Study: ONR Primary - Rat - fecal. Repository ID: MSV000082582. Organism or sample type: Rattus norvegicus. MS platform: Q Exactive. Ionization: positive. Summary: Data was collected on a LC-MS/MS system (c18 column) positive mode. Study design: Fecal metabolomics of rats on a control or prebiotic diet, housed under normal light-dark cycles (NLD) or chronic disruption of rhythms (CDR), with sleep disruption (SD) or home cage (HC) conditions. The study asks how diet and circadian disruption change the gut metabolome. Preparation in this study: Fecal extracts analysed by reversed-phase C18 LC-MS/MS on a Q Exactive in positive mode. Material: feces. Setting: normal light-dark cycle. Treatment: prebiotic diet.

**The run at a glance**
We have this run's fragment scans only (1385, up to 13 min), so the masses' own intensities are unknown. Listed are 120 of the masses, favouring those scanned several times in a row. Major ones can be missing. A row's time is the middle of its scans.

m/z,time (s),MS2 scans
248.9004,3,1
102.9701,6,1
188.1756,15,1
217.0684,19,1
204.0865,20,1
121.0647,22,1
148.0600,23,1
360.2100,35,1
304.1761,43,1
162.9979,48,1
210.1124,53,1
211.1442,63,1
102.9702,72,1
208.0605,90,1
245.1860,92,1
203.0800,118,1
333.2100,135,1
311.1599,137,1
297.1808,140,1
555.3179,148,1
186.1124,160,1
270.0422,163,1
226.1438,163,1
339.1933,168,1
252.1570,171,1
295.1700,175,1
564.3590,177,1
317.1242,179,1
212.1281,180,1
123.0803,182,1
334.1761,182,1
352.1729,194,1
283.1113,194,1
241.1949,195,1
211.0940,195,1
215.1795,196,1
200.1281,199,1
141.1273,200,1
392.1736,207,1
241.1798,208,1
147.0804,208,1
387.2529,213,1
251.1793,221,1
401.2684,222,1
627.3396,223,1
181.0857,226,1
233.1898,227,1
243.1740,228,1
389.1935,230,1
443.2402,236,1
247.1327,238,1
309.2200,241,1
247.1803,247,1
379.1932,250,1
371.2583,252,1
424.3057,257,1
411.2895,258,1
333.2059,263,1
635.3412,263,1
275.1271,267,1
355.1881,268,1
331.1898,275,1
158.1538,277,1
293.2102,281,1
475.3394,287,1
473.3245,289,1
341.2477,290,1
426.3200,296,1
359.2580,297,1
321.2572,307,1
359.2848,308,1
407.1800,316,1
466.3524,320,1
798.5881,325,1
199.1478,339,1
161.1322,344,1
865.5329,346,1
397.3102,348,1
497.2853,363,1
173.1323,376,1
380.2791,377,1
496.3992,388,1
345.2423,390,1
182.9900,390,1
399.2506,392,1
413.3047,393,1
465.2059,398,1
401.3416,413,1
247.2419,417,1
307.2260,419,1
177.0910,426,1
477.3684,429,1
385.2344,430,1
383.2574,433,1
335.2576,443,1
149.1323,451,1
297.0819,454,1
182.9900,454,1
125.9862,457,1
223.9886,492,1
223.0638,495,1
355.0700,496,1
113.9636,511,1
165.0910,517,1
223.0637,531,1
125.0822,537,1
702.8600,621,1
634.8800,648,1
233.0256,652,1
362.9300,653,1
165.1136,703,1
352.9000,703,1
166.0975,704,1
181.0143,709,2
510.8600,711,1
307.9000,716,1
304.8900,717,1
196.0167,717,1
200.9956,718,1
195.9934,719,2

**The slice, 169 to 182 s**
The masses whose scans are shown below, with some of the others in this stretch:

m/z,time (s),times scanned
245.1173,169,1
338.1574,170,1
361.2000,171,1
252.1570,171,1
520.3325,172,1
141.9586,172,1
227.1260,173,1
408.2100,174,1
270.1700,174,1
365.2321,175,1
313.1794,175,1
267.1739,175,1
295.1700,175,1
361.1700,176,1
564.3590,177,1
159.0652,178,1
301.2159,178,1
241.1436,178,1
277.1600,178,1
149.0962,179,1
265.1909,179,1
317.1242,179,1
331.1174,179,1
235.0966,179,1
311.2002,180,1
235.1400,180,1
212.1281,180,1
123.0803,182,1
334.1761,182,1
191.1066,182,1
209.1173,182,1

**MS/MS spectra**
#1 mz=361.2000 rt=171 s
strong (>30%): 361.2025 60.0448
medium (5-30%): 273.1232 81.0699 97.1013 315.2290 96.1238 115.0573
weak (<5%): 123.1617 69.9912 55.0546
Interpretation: Ion formula probably C21H29O5+. A better scan would help confirm this.

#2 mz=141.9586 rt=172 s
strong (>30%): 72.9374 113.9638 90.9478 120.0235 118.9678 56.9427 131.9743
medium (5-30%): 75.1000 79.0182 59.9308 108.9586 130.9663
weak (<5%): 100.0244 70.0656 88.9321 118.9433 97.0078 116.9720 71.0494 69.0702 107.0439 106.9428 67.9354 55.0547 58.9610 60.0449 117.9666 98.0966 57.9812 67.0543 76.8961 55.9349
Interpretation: Reads as inorganic or metal-containing ion.

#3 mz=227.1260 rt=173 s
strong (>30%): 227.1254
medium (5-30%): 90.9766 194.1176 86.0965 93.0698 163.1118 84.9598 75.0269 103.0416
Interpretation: By mass alone: 163.1118 C11H15O+, 93.0698 C7H9+, 86.0965 C5H12N+. No confident formula. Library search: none.

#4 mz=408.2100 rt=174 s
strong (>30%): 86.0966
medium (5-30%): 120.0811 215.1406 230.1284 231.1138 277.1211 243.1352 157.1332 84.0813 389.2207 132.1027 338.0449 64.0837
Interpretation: By mass alone: 120.0811 C8H10N+, 86.0966 C5H12N+, 84.0813 C5H10N+. Candidate ion formulas, none certain: C18H31N3NaO6+, score 0.17. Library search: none.

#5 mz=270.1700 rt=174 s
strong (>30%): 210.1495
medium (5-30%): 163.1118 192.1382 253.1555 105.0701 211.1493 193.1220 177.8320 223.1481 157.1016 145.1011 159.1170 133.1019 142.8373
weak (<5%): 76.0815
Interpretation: Ion formula probably C14H24NO4+.
Peak formulas, by exact mass:
  105.0701 C8H9+
  133.1019 C10H13+
  145.1011 C11H13+
  157.1016 C12H13+
  159.1170 C12H15+
  163.1118 C11H15O+
  192.1382 C12H18NO+ (loss of C2H6O3)
  193.1220 C12H17O2+ (loss of C2H7NO2)
  210.1495 C12H20NO2+ (loss of C2H4O2)

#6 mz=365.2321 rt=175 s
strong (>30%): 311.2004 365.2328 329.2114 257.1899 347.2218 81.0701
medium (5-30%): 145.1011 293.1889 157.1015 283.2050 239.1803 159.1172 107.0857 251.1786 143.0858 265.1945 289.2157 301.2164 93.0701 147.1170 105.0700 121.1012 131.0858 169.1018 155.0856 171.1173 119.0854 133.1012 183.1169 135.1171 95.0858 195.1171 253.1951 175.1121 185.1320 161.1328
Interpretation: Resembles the [M+H]+ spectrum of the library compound (CC(CCC(=O)O)C1CCC2C3C(=O)C(O)C4CC(O)CCC4(C)C3CCC12C, m/z 407.2792); the precursor differs by -C3H6. 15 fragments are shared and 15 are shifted. Ion C21H33O5+, neutral C21H32O5. The formula is firmer than the structure.
Peak formulas, by exact mass:
  81.0701 C6H9+
  93.0701 C7H9+
  95.0858 C7H11+
  105.0700 C8H9+
  107.0857 C8H11+
  119.0854 C9H11+
  121.1012 C9H13+
  131.0858 C10H11+
  133.1012 C10H13+
  135.1171 C10H15+
  143.0858 C11H11+
  145.1011 C11H13+
  147.1170 C11H15+
  155.0856 C12H11+
  157.1015 C12H13+
  159.1172 C12H15+
  161.1328 C12H17+
  169.1018 C13H13+
  171.1173 C13H15+
  175.1121 C12H15O+
  183.1169 C14H15+
  185.1320 C14H17+
  239.1803 C18H23+
  265.1945 C20H25+
  283.2050 C20H27O+
  301.2164 C20H29O2+ (loss of CH2O2 + H2O)
  311.2004 C21H27O2+ (loss of 3 H2O)
  329.2114 C21H29O3+ (loss of 2 H2O)
  347.2218 C21H31O4+ (loss of H2O)
  365.2328 C21H33O5+ (precursor)

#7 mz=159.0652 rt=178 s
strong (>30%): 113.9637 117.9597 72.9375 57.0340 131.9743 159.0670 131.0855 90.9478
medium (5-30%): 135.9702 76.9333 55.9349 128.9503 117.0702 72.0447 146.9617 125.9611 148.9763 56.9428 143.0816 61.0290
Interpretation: Ion formula probably C7H11O4+. A better scan would help confirm this. Some main peaks are unassigned, so the spectrum may be mixed.

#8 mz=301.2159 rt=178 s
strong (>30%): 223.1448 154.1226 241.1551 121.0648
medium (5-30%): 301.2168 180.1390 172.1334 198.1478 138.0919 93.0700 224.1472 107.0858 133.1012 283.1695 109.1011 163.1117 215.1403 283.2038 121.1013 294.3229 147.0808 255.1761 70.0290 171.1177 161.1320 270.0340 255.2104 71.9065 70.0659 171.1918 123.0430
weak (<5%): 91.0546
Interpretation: Ion formula probably C20H29O2+. Some main peaks are unassigned, so the spectrum may be mixed.

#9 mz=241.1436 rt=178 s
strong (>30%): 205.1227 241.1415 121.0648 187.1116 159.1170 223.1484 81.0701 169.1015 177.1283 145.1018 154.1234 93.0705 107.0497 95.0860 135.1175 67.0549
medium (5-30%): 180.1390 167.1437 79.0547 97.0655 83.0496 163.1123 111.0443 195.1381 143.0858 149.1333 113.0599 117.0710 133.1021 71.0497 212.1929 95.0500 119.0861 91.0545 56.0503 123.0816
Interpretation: Losses from the precursor: 2 H2O to 205.1227, 3 H2O to 187.1116, CH2O2 + H2O to 177.1283, C6H10O4 to 95.0860. By mass alone: 167.1437 C11H19O+, 163.1123 C11H15O+, 135.1175 C10H15+, 121.0648 C8H9O+, 119.0861 C9H11+, 113.0599 C6H9O2+, 111.0443 C6H7O2+, 107.0497 C7H7O+, 97.0655 C6H9O+, 95.0860 C7H11+, 93.0705 C7H9+, 91.0545 C7H7+, 83.0496 C5H7O+, 81.0701 C6H9+, 79.0547 C6H7+, 71.0497 C4H7O+, 67.0549 C5H7+. No confident formula. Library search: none.

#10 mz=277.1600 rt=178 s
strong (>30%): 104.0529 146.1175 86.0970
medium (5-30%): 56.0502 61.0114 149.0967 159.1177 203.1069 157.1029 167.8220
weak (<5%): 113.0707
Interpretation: By mass alone: 86.0970 C5H12N+. No confident formula. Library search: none.

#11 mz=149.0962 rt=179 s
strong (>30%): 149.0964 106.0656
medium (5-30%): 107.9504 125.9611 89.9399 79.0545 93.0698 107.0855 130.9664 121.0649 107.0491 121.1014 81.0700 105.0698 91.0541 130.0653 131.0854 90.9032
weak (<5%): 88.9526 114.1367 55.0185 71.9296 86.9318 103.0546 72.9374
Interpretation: Ion formula C10H13O+; adduct and structure open.

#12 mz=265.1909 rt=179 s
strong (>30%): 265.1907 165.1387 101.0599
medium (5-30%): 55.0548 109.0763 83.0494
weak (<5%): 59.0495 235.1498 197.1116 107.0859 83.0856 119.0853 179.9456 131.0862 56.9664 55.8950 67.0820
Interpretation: Ion formula probably C15H25N2O2+.
Peak formulas, by exact mass:
  55.0548 C4H7+
  59.0495 C3H7O+
  83.0494 C5H7O+
  83.0856 C6H11+
  101.0599 C5H9O2+
  107.0859 C8H11+
  109.0763 C6H9N2+
  119.0853 C9H11+
  131.0862 C10H11+
  165.1387 C10H17N2+
  265.1907 C15H25N2O2+ (precursor)

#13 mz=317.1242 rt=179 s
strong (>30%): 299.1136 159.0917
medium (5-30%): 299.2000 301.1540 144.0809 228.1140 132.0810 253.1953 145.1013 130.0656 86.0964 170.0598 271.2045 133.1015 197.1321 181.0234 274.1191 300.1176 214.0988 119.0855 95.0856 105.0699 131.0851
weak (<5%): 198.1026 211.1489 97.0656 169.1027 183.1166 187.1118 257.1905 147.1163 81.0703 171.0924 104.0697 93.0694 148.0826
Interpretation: Ion formula probably C15H17N4O4+.
Peak formulas, by exact mass:
  86.0964 C5H12N+
  95.0856 C7H11+
  97.0656 C6H9O+
  105.0699 C8H9+
  119.0855 C9H11+
  130.0656 C9H8N+
  131.0851 C10H11+
  132.0810 C9H10N+
  133.1015 C10H13+
  144.0809 C10H10N+
  145.1013 C11H13+
  159.0917 C10H11N2+
  170.0598 C11H8NO+
  198.1026 C12H12N3+
  228.1140 C13H14N3O+ (loss of C2H3NO3)
  274.1191 C14H16N3O3+ (loss of HNCO)
  299.1136 C15H15N4O3+ (loss of H2O)

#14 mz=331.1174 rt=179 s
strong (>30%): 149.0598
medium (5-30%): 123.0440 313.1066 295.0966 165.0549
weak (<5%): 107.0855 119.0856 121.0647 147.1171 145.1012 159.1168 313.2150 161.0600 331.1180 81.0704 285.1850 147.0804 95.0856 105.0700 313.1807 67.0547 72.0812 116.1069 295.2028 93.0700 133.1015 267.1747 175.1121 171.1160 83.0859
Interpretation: Likely formula C18H18O6 ([M+H]+, ion C18H19O6+). Class: Furanoid lignans.
Peak formulas, by exact mass:
  107.0855 C8H11+
  123.0440 C7H7O2+
  149.0598 C9H9O2+
  165.0549 C9H9O3+
  295.0966 C18H15O4+ (loss of 2 H2O)
  313.1066 C18H17O5+ (loss of H2O)
  331.1180 C18H19O6+ (precursor)
Chance of each structure for C18H18O6 [M+H]+:
  3,4-bis[(3,4-dihydroxyphenyl)methyl]oxolan-2-one, O=C1OCC(Cc2ccc(O)c(O)c2)C1Cc1ccc(O)c(O)c1 0.13
  O=C1OCC(Cc2cc(O)cc(O)c2)C1Cc1cc(O)cc(O)c1 (in silico) 0.06
  something else 0.81

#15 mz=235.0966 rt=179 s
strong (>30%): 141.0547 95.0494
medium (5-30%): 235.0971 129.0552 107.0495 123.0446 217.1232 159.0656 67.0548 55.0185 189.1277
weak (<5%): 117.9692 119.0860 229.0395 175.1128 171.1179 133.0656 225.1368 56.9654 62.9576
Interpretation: Likely formula C13H14O4 ([M+H]+, ion C13H15O4+).
Peak formulas, by exact mass:
  55.0185 C3H3O+
  67.0548 C5H7+
  95.0494 C6H7O+
  107.0495 C7H7O+
  119.0860 C9H11+
  123.0446 C7H7O2+
  129.0552 C6H9O3+
  141.0547 C7H9O3+ (loss of C6H6O)
  159.0656 C7H11O4+ (loss of C6H4)
  235.0971 C13H15O4+ (precursor)

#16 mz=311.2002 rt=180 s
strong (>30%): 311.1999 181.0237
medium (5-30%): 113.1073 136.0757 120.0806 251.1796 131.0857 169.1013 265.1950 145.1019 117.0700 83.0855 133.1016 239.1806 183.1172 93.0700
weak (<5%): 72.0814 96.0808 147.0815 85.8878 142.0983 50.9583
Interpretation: Losses from the precursor: CH2O2 to 265.1950, C2H4O2 to 251.1796. By mass alone: 169.1013 C13H13+, 145.1019 C11H13+, 133.1016 C10H13+, 131.0857 C10H11+, 120.0806 C8H10N+, 117.0700 C9H9+, 113.1073 C6H13N2+, 96.0808 C6H10N+, 93.0700 C7H9+, 83.0855 C6H11+, 72.0814 C4H10N+. No confident formula. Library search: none.

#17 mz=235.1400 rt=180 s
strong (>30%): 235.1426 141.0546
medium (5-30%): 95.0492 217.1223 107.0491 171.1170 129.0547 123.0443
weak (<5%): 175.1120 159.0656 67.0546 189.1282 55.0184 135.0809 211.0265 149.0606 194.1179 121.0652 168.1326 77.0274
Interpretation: By mass alone: 95.0492 C6H7O+. No confident formula. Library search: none.

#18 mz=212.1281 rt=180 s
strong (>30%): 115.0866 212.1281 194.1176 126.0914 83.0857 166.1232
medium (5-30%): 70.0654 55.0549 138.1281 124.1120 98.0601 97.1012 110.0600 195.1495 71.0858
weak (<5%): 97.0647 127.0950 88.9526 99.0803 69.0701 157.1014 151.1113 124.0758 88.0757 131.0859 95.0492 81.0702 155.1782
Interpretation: Ion formula C11H18NO3+; adduct and structure open.
Peak formulas, by exact mass:
  55.0549 C4H7+
  70.0654 C4H8N+
  71.0858 C5H11+
  83.0857 C6H11+
  97.0647 C6H9O+
  97.1012 C7H13+
  98.0601 C5H8NO+
  110.0600 C6H8NO+
  124.1120 C8H14N+ (loss of C3H4O3)
  126.0914 C7H12NO+ (loss of C4H6O2)
  138.1281 C9H16N+ (loss of C2H2O3)
  166.1232 C10H16NO+ (loss of CH2O2)
  194.1176 C11H16NO2+ (loss of H2O)
  212.1281 C11H18NO3+ (precursor)

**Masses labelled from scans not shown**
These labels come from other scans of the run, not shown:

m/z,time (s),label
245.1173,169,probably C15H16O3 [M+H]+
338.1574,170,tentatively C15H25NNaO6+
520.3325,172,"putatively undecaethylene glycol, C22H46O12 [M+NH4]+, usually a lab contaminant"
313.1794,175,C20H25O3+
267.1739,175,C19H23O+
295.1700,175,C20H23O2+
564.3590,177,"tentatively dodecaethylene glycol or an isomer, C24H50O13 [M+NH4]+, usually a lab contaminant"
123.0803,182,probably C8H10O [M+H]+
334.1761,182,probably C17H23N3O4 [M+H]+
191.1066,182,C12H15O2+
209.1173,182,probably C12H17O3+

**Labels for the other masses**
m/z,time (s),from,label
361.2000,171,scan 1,tentatively C21H29O5+
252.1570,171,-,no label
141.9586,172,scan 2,probably an inorganic or metal-containing ion
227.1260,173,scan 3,no label
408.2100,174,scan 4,no label
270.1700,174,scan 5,tentatively C14H24NO4+
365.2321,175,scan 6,probably C21H32O5 [M+H]+
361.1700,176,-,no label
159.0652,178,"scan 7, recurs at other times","tentatively C7H11O4+ (the spectrum may be mixed) (perhaps background, or a peak's tail)"
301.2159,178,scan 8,tentatively C20H29O2+ (the spectrum may be mixed)
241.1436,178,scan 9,no label
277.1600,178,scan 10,no label
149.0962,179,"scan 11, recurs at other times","probably C10H13O+ (perhaps background, or a peak's tail)"
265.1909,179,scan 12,tentatively C15H25N2O2+
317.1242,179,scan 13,tentatively C15H17N4O4+
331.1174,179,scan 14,probably C18H18O6 [M+H]+
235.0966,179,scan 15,probably C13H14O4 [M+H]+
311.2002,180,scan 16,no label
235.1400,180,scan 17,no label
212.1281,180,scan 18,C11H18NO3+